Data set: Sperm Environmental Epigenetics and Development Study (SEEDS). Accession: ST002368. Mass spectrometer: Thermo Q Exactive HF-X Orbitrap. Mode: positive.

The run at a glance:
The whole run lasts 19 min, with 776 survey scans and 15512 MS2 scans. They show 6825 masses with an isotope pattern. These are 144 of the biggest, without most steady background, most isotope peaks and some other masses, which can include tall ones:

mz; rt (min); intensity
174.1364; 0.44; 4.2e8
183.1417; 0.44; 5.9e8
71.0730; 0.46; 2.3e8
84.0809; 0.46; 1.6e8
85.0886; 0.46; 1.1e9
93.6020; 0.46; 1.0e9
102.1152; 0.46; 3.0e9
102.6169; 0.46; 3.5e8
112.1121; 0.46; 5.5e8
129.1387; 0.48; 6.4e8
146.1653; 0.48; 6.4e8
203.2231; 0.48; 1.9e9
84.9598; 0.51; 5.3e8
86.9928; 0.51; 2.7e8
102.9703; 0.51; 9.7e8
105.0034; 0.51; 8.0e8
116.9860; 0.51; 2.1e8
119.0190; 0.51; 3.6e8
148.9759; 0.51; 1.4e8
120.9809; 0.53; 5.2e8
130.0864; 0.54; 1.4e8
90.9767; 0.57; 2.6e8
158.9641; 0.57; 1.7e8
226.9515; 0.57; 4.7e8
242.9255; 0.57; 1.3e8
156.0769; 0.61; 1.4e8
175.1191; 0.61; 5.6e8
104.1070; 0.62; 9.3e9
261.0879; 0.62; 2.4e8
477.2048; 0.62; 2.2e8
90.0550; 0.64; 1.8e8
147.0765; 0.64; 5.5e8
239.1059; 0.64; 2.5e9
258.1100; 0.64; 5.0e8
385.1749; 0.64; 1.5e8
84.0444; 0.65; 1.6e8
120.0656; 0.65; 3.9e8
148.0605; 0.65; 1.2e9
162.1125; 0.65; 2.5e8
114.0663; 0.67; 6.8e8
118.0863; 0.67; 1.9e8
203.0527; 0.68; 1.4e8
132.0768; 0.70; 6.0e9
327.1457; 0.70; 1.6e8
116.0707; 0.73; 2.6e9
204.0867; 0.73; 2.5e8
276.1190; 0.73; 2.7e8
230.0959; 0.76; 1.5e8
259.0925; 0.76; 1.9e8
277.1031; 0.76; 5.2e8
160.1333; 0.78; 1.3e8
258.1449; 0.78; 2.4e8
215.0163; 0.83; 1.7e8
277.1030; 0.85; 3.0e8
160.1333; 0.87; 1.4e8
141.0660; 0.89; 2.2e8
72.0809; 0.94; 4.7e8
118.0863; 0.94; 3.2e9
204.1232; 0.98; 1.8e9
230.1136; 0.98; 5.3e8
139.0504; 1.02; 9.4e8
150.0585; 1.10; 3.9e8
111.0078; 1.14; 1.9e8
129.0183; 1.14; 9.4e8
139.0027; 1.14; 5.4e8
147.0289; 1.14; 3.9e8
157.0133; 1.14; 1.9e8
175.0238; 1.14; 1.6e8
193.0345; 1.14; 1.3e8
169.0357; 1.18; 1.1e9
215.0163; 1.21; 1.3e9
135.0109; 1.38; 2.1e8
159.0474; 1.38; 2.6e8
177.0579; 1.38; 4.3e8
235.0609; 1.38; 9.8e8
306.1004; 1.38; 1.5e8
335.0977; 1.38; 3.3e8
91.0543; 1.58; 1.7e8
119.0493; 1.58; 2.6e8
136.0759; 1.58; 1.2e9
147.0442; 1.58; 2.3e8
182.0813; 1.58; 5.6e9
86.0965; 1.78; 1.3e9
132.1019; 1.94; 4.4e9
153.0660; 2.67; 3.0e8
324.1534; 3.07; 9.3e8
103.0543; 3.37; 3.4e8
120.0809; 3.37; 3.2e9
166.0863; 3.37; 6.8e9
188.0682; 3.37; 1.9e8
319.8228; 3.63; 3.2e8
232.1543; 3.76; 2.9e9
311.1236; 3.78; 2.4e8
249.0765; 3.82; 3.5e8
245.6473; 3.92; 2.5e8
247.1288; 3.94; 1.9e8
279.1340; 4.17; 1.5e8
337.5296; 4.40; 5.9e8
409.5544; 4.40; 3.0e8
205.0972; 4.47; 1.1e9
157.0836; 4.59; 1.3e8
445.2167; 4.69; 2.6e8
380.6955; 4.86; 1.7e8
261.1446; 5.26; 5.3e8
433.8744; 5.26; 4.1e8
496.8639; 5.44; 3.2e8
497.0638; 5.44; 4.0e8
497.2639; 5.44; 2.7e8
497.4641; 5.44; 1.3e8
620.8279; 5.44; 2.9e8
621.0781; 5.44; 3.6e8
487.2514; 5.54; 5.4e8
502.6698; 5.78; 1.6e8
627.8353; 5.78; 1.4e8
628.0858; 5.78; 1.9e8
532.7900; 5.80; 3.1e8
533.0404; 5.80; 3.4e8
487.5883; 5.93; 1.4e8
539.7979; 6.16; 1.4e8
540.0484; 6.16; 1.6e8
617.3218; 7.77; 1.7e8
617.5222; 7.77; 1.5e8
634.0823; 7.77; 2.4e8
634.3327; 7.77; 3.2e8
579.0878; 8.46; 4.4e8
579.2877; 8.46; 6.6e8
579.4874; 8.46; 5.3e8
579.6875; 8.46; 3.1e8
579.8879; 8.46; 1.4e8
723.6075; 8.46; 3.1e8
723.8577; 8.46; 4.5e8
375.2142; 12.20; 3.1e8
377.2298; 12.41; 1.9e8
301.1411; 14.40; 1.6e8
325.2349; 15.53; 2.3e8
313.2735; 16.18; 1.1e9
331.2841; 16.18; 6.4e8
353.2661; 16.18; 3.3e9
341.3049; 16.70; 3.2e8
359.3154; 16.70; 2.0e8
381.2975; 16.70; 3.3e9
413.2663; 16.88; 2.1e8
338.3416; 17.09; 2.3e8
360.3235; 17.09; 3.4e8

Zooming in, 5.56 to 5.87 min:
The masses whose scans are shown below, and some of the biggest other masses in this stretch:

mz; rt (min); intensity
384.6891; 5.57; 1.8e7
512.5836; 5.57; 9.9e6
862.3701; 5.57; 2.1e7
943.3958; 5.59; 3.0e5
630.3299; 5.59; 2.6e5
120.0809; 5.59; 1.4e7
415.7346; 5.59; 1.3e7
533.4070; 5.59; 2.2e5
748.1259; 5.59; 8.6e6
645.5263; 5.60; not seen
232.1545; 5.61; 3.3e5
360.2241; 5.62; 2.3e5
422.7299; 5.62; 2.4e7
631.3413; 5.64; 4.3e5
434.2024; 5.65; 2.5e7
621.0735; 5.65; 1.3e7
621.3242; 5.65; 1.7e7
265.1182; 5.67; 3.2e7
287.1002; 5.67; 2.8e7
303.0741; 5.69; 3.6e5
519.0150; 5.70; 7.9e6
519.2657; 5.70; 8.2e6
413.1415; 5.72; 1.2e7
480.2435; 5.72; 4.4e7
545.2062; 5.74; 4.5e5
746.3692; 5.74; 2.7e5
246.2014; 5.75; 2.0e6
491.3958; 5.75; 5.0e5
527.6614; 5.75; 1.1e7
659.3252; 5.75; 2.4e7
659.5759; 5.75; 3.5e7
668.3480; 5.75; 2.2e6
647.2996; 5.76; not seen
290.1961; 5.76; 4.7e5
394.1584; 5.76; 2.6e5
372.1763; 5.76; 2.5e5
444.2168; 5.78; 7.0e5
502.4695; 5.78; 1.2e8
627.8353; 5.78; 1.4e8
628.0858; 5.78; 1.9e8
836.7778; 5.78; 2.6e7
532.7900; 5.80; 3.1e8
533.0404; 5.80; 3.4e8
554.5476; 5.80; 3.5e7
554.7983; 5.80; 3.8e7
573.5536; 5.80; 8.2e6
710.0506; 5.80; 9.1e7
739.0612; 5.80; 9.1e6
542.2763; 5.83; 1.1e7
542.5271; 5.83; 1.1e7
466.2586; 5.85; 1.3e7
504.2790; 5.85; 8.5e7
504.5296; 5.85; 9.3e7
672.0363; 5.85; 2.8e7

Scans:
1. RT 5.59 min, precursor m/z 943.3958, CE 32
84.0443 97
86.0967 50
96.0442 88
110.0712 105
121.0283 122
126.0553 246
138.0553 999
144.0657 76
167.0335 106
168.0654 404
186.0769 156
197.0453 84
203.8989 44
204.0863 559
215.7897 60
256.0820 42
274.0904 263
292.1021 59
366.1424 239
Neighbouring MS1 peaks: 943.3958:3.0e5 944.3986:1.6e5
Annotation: Fragments with one fitting formula: 168.0654 C8H10NO3+, 144.0657 C6H10NO3+, 138.0553 C7H8NO2+, 126.0553 C6H8NO2+, 110.0712 C5H8N3+, 96.0442 C5H6NO+, 86.0967 C5H12N+, 84.0443 C4H6NO+.

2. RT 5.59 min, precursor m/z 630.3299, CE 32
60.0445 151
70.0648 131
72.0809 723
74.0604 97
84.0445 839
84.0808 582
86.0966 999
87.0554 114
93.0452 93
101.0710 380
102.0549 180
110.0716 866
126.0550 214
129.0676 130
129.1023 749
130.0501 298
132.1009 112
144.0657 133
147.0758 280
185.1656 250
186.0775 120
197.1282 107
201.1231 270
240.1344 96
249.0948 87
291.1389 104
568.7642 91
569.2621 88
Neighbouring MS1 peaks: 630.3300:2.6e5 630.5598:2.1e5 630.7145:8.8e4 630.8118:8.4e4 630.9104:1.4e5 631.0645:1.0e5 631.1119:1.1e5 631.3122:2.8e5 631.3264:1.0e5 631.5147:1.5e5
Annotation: Fragments with one fitting formula: 144.0657 C6H10NO3+, 130.0501 C5H8NO3+, 129.1023 C6H13N2O+, 126.0550 C6H8NO2+, 110.0716 C5H8N3+, 102.0549 C4H8NO2+, 101.0710 C4H9N2O+, 93.0452 C5H5N2+, 87.0554 C3H7N2O+, 86.0966 C5H12N+, 84.0808 C5H10N+, 84.0445 C4H6NO+, 74.0604 C3H8NO+, 72.0809 C4H10N+, 70.0648 C4H8N+, 60.0445 C2H6NO+. The spectrum may be mixed.

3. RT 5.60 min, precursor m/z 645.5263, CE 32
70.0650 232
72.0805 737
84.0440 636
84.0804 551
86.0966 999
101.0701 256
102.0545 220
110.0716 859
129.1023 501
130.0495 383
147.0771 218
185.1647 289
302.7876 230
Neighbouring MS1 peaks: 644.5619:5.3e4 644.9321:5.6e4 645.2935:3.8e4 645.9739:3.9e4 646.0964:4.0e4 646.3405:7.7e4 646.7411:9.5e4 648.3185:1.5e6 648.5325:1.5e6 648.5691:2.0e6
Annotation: Fragments with one fitting formula: 147.0771 C5H11N2O3+, 130.0495 C5H8NO3+, 129.1023 C6H13N2O+, 110.0716 C5H8N3+, 102.0545 C4H8NO2+, 86.0966 C5H12N+, 84.0804 C5H10N+, 84.0440 C4H6NO+, 72.0805 C4H10N+, 70.0650 C4H8N+.

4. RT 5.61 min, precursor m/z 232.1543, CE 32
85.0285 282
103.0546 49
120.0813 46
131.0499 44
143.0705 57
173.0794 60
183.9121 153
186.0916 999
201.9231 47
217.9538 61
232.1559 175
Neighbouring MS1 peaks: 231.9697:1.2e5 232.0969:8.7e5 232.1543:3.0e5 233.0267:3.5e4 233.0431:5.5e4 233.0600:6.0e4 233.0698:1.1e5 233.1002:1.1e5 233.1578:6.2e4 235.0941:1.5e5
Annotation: Ion formula C11H22NO4+; adduct and structure open. A better scan would help confirm this. Some main peaks are unassigned, so the spectrum may be mixed. The spectrum may be mixed.

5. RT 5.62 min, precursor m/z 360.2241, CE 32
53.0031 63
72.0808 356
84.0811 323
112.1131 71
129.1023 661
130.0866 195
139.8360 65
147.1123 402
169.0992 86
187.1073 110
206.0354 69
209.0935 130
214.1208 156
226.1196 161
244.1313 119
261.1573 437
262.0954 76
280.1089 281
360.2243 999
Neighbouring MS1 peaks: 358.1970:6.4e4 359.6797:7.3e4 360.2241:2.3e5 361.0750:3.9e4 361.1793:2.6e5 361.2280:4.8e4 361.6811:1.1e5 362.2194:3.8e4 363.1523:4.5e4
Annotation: Tentatively Asn-Val-Lys, CC(C)C(NC(=O)C(N)CC(N)=O)C(=O)NC(CCCCN)C(=O)O or a related isomer (C15H29N5O5, [M+H]+). Likely class: Polypeptides.
Chance of each structure for C15H29N5O5 [M+H]+:
Asn-Val-Lys, CC(C)C(NC(=O)C(N)CC(N)=O)C(=O)NC(CCCCN)C(=O)O (41%)
valylasparagyllysine, CC(C)C(N)C(=O)NC(CC(N)=O)C(=O)NC(CCCCN)C(=O)O (3%)
something else (56%)
Fragment ions:
53.0031 C3HO+
72.0808 C4H10N+
84.0811 C5H10N+
112.1131 C7H14N+
129.1023 C6H13N2O+
130.0866 C6H12NO2+
147.1123 C6H15N2O2+
187.1073 C8H15N2O3+
226.1196 C10H16N3O3+
360.2243 C15H30N5O5+ (precursor)

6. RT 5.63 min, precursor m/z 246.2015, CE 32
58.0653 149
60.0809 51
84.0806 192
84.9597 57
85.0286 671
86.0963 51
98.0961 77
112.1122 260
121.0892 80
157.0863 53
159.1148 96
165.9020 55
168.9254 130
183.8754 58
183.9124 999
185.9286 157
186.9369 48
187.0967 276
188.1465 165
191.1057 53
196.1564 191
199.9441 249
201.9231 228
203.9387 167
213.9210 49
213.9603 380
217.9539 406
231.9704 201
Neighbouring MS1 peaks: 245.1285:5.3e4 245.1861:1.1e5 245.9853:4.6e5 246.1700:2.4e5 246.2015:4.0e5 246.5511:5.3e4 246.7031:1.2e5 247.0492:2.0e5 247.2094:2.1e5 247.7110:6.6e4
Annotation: Fragments with one fitting formula: 112.1122 C7H14N+, 98.0961 C6H12N+, 86.0963 C5H12N+, 84.0806 C5H10N+, 60.0809 C3H10N+, 58.0653 C3H8N+. The spectrum may be mixed.

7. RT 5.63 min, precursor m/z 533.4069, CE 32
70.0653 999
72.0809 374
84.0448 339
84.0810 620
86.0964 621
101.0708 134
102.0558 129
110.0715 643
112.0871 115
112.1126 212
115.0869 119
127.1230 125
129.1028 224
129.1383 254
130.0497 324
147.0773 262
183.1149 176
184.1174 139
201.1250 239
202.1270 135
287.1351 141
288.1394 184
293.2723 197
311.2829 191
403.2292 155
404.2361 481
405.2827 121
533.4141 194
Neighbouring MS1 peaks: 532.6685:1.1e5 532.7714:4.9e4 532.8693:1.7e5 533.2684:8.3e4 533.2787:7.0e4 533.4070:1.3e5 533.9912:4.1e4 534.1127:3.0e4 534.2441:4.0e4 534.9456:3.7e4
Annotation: Fragments with one fitting formula: 130.0497 C5H8NO3+, 129.1383 C7H17N2+, 129.1028 C6H13N2O+, 127.1230 C7H15N2+, 115.0869 C5H11N2O+, 112.1126 C7H14N+, 112.0871 C5H10N3+, 110.0715 C5H8N3+, 101.0708 C4H9N2O+, 86.0964 C5H12N+, 84.0810 C5H10N+, 84.0448 C4H6NO+, 72.0809 C4H10N+, 70.0653 C4H8N+. The spectrum may be mixed.

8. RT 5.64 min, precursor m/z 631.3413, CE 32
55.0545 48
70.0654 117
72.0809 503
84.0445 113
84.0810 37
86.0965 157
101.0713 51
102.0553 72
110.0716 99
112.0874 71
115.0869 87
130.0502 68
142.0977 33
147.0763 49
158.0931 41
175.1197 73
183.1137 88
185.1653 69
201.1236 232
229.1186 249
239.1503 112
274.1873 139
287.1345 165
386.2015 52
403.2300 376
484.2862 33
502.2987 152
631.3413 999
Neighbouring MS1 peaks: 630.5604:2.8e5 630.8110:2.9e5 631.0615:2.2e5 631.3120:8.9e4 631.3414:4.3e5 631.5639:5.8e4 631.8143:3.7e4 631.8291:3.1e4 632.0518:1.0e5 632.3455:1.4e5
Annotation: C26H47N8O10+; most likely C26H46N8O10 as [M+H]+. No structure assigned.
Chance of each structure for C26H46N8O10 [M+H]+:
CC(C)C(NC(=O)C(N)CCC(=O)O)C(=O)NC(C(=O)NC(CCCNC(=N)N)C(=O)NC(CCC(=O)O)C(=O)O)C(C)C (in silico) (11%)
something else (89%)
Fragment ions:
55.0545 C4H7+
70.0654 C4H8N+
72.0809 C4H10N+
84.0445 C4H6NO+
84.0810 C5H10N+
86.0965 C5H12N+
101.0713 C4H9N2O+
102.0553 C4H8NO2+
110.0716 C5H8N3+
112.0874 C5H10N3+
115.0869 C5H11N2O+
130.0502 C5H8NO3+
142.0977 C6H12N3O+
147.0763 C5H11N2O3+
158.0931 C6H12N3O2+
175.1197 C6H15N4O2+
183.1137 C9H15N2O2+
185.1653 C10H21N2O+
201.1236 C9H17N2O3+
229.1186 C10H17N2O4+
239.1503 C11H19N4O2+
274.1873 C11H24N5O3+
386.2015 C15H32NO10+
484.2862 C20H42N3O10+
502.2987 C21H40N7O7+
631.3413 C26H47N8O10+ (precursor)

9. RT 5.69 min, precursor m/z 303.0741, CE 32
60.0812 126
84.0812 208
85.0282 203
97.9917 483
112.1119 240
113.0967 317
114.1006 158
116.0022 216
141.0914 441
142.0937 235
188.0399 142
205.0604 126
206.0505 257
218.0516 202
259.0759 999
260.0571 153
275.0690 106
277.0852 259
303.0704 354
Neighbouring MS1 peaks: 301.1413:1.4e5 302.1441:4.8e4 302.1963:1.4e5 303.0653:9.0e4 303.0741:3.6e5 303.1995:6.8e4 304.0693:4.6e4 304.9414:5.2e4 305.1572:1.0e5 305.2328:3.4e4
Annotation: Ion formula C13H16KN2O4+; adduct and structure open. Another ion of the same compound would help confirm this.

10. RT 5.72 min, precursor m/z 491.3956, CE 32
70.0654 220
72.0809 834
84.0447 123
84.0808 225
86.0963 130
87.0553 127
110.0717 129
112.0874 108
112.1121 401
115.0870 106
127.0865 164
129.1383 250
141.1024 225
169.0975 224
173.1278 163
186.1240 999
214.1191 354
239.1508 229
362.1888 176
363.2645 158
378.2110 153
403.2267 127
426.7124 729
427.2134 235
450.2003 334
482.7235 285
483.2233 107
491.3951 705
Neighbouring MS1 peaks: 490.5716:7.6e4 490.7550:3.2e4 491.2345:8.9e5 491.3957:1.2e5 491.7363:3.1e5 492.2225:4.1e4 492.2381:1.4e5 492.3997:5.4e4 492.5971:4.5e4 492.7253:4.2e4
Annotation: Fragments with one fitting formula: 169.0975 C8H13N2O2+, 141.1024 C7H13N2O+, 129.1383 C7H17N2+, 127.0865 C6H11N2O+, 115.0870 C5H11N2O+, 112.1121 C7H14N+, 112.0874 C5H10N3+, 110.0717 C5H8N3+, 87.0553 C3H7N2O+, 86.0963 C5H12N+, 84.0808 C5H10N+, 84.0447 C4H6NO+, 72.0809 C4H10N+, 70.0654 C4H8N+. The spectrum may be mixed.

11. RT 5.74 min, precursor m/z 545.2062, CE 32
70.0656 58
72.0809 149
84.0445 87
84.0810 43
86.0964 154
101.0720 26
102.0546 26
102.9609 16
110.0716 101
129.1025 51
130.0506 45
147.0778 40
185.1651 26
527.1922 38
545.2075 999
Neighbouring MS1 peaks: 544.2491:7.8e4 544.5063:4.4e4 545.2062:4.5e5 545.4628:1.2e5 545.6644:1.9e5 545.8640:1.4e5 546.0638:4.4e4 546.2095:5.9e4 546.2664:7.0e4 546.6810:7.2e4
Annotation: Tentative formulas, best first: C20H34N4NaO12+, score 0.52. Top candidate: [M+Na]+ of C20H34N4O12. If C20H34N4NaO12+: fragments: 185.1651 C10H21N2O+, 147.0778 C8H12NaO+, 130.0506 C5H8NO3+, 129.1025 C6H13N2O+, 110.0716 C5H8N3+, 102.0546 C4H8NO2+, 101.0720 C4H9N2O+, 86.0964 C5H12N+, 84.0810 C5H10N+, 84.0445 C4H6NO+, 72.0809 C4H10N+, 70.0656 C4H8N+. The spectrum may be mixed.

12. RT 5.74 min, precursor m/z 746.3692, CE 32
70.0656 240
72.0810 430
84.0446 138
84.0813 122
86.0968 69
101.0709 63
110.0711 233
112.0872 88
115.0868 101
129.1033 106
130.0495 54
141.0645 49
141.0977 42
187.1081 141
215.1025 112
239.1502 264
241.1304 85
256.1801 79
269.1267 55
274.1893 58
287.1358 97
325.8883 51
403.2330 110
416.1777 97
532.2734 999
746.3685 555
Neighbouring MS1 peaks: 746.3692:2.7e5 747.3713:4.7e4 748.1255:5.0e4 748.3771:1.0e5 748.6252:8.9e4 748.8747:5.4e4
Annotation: C30H52N9O13+; most likely C30H51N9O13 as [M+H]+. No structure assigned. Likely class: Carboxylic acids and derivatives.
Chance of each structure for C30H51N9O13 [M+H]+:
CC(C)C(N)C(=O)NC(CC(=O)O)C(=O)NC(C(=O)NC(CCCNC(=N)N)C(=O)NC(CCC(=O)O)C(=O)NC(CCC(=O)O)C(=O)O)C(C)C (in silico) (13%)
something else (87%)
Fragment ions:
70.0656 C4H8N+
72.0810 C4H10N+
84.0446 C4H6NO+
84.0813 C5H10N+
86.0968 C5H12N+
101.0709 C4H9N2O+
110.0711 C5H8N3+
112.0872 C5H10N3+
115.0868 C5H11N2O+
129.1033 C6H13N2O+
130.0495 C5H8NO3+
187.1081 C8H15N2O3+
215.1025 C9H15N2O4+
239.1502 C11H19N4O2+
241.1304 C10H17N4O3+
269.1267 C12H13N8+
403.2330 C20H35O8+
746.3685 C30H52N9O13+ (precursor)

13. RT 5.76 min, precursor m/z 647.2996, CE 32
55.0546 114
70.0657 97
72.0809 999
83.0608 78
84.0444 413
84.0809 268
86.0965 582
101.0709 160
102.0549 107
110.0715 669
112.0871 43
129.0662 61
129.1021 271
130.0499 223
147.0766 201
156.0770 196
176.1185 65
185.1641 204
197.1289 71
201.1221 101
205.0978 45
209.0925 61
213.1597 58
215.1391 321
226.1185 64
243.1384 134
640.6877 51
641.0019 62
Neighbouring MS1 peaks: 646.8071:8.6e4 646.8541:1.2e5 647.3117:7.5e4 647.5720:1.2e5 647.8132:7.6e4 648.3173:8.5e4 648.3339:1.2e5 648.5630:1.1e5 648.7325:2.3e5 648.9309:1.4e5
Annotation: C25H43N8O12+; most likely C25H42N8O12 as [M+H]+. No structure assigned. A better scan would help confirm this.
Chance of each structure for C25H42N8O12 [M+H]+:
CC(C)C(NC(=O)C(N)CC(=O)O)C(=O)NC(CCCNC(=N)N)C(=O)NC(CCC(=O)O)C(=O)NC(CCC(=O)O)C(=O)O (in silico) (16%)
something else (84%)
Fragment ions:
55.0546 C4H7+
70.0657 C4H8N+
72.0809 C4H10N+
83.0608 C4H7N2+
84.0444 C4H6NO+
84.0809 C5H10N+
86.0965 C5H12N+
101.0709 C4H9N2O+
102.0549 C4H8NO2+
110.0715 C5H8N3+
112.0871 C5H10N3+
129.0662 C5H9N2O2+
129.1021 C6H13N2O+
130.0499 C5H8NO3+
147.0766 C5H11N2O3+
156.0770 C6H10N3O2+
176.1185 C10H14N3+
185.1641 C10H21N2O+
197.1289 C10H17N2O2+
205.0978 C11H13N2O2+
209.0925 C10H13N2O3+
213.1597 C11H21N2O2+
215.1391 C10H19N2O3+
226.1185 C10H16N3O3+
243.1384 C16H19O2+

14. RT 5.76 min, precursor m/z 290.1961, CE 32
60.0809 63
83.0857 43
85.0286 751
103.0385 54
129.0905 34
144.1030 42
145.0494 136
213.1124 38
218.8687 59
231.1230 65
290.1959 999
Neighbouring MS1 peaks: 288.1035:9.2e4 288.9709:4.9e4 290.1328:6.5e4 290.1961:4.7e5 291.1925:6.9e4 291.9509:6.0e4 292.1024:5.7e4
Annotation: acylcarnitine; CAR 7:0;O; C14H27NO5; [M+H]+.
Fragment ions:
60.0809 C3H10N+
83.0857 C6H11+
85.0286 C4H5O2+
103.0385 C4H7O3+
129.0905 C7H13O2+
144.1030 C7H14NO2+
145.0494 C6H9O4+
213.1124 C11H17O4+
231.1230 C11H19O5+
290.1959 C14H28NO5+ (precursor)

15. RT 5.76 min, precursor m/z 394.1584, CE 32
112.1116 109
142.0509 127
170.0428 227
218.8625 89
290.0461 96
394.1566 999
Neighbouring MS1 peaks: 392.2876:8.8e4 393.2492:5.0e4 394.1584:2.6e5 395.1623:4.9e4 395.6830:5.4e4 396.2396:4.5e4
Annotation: C16H25N3NaO7+; most likely C16H25N3O7 as [M+Na]+. No structure assigned. A better scan would help confirm this.
Chance of each structure for C16H25N3O7 [M+Na]+:
CCC(C)C(NC(=O)C1CCC(=O)N1)C(=O)NC(CCC(=O)O)C(=O)O (in silico) (12%)
CC(C)CC(NC(=O)C1CCC(=O)N1)C(=O)NC(CCC(=O)O)C(=O)O (in silico) (5%)
something else (83%)
Fragment ions:
112.1116 C7H14N+
142.0509 C6H8NO3+
170.0428 C5H9NNaO4+
394.1566 C16H25N3NaO7+ (precursor)

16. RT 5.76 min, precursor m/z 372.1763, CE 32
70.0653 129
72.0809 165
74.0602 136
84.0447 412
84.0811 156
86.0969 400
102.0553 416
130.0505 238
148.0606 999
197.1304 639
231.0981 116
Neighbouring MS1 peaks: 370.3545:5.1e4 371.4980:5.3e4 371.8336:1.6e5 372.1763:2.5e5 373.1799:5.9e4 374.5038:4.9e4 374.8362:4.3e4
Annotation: C16H26N3O7+; most likely C16H25N3O7 as [M+H]+. No structure assigned. Likely class: Polypeptides.
Chance of each structure:
CC(C)CC(NC(=O)C1CCC(=O)N1)C(=O)NC(CCC(=O)O)C(=O)O as [M+H]+ (in silico) (15%)
Glu-Leu-Glu, CC(C)CC(NC(=O)C(N)CCC(=O)O)C(=O)NC(CCC(=O)O)C(=O)O as [M+H-H2O]+ (10%)
something else (75%)
Fragment ions:
70.0653 C4H8N+
72.0809 C4H10N+
74.0602 C3H8NO+
84.0447 C4H6NO+
84.0811 C5H10N+
86.0969 C5H12N+
102.0553 C4H8NO2+
130.0505 C5H8NO3+
148.0606 C5H10NO4+
231.0981 C9H15N2O5+

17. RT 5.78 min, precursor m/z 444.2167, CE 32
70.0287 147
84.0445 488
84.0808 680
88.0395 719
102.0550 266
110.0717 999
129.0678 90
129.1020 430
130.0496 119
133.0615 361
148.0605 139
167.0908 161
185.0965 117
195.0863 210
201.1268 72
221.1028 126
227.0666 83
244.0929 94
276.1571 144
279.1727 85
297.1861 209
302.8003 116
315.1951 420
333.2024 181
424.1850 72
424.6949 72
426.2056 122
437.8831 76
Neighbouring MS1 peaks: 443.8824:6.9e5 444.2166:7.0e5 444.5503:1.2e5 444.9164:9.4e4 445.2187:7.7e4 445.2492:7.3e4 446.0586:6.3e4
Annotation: Fragments with one fitting formula: 148.0605 C5H10NO4+, 130.0496 C5H8NO3+, 129.1020 C6H13N2O+, 110.0717 C5H8N3+, 102.0550 C4H8NO2+, 88.0395 C3H6NO2+, 84.0808 C5H10N+, 84.0445 C4H6NO+, 70.0287 C3H4NO+. Tentative formulas, best first: C20H34N3O6S+, score 0.40. The spectrum may be mixed.

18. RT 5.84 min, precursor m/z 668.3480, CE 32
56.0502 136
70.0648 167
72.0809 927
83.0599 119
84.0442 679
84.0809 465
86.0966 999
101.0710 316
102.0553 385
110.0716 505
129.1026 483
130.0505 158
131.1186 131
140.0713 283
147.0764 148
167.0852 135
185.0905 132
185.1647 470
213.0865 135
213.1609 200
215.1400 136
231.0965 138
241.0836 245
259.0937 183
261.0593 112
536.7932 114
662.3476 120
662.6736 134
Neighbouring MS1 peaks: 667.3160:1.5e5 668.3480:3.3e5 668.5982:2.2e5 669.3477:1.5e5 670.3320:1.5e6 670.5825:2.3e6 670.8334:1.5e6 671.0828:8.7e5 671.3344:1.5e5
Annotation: Fragments with one fitting formula: 147.0764 C5H11N2O3+, 130.0505 C5H8NO3+, 129.1026 C6H13N2O+, 110.0716 C5H8N3+, 102.0553 C4H8NO2+, 101.0710 C4H9N2O+, 86.0966 C5H12N+, 84.0809 C5H10N+, 84.0442 C4H6NO+, 72.0809 C4H10N+, 70.0648 C4H8N+.

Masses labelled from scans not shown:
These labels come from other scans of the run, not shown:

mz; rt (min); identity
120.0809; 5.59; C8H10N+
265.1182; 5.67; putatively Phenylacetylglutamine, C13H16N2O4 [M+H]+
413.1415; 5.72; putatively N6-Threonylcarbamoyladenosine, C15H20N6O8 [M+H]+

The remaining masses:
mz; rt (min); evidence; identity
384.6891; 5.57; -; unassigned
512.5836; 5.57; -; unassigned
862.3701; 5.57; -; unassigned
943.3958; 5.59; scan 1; unassigned
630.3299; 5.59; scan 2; unassigned
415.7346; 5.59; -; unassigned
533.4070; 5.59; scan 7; unassigned
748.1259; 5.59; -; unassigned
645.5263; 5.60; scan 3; unassigned
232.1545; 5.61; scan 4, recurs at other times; probably C11H22NO4+ (the spectrum may be mixed) (perhaps background, or a peak's tail)
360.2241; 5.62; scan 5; tentatively Asn-Val-Lys or an isomer, C15H29N5O5 [M+H]+
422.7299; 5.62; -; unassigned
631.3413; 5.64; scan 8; probably C26H46N8O10 [M+H]+
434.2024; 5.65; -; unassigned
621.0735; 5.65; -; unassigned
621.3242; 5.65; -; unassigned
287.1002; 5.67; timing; probably [M+Na]+ of the molecule that gives 265.1182 (putatively Phenylacetylglutamine)
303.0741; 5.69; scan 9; probably C13H16KN2O4+
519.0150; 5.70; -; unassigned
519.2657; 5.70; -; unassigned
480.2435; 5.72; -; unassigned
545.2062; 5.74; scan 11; unassigned
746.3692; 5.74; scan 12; probably C30H51N9O13 [M+H]+
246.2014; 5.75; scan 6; unassigned
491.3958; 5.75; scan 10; unassigned
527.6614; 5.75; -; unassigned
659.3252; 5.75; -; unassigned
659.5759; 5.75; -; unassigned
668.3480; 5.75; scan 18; unassigned
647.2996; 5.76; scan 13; probably C25H42N8O12 [M+H]+ (not in the survey scan, so doubtful)
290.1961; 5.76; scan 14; CAR 7:0;O, C14H27NO5 [M+H]+
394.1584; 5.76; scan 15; probably C16H25N3O7 [M+Na]+
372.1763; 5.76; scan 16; probably C16H25N3O7 [M+H]+
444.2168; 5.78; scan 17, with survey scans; probably an isotope peak of 443.8825
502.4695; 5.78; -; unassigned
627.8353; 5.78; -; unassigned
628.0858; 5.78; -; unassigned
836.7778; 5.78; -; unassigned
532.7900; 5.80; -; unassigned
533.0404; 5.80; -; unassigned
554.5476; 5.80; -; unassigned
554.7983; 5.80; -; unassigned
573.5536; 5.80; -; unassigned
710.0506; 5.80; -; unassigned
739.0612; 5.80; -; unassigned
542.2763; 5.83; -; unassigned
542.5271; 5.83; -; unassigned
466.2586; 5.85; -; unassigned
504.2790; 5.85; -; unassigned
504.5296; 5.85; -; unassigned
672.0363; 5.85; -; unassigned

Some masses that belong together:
- At 5.67 min, 2 masses probably come from one molecule, putatively Phenylacetylglutamine (C13H16N2O4): 265.1182 [M+H]+ and 287.1002 [M+Na]+.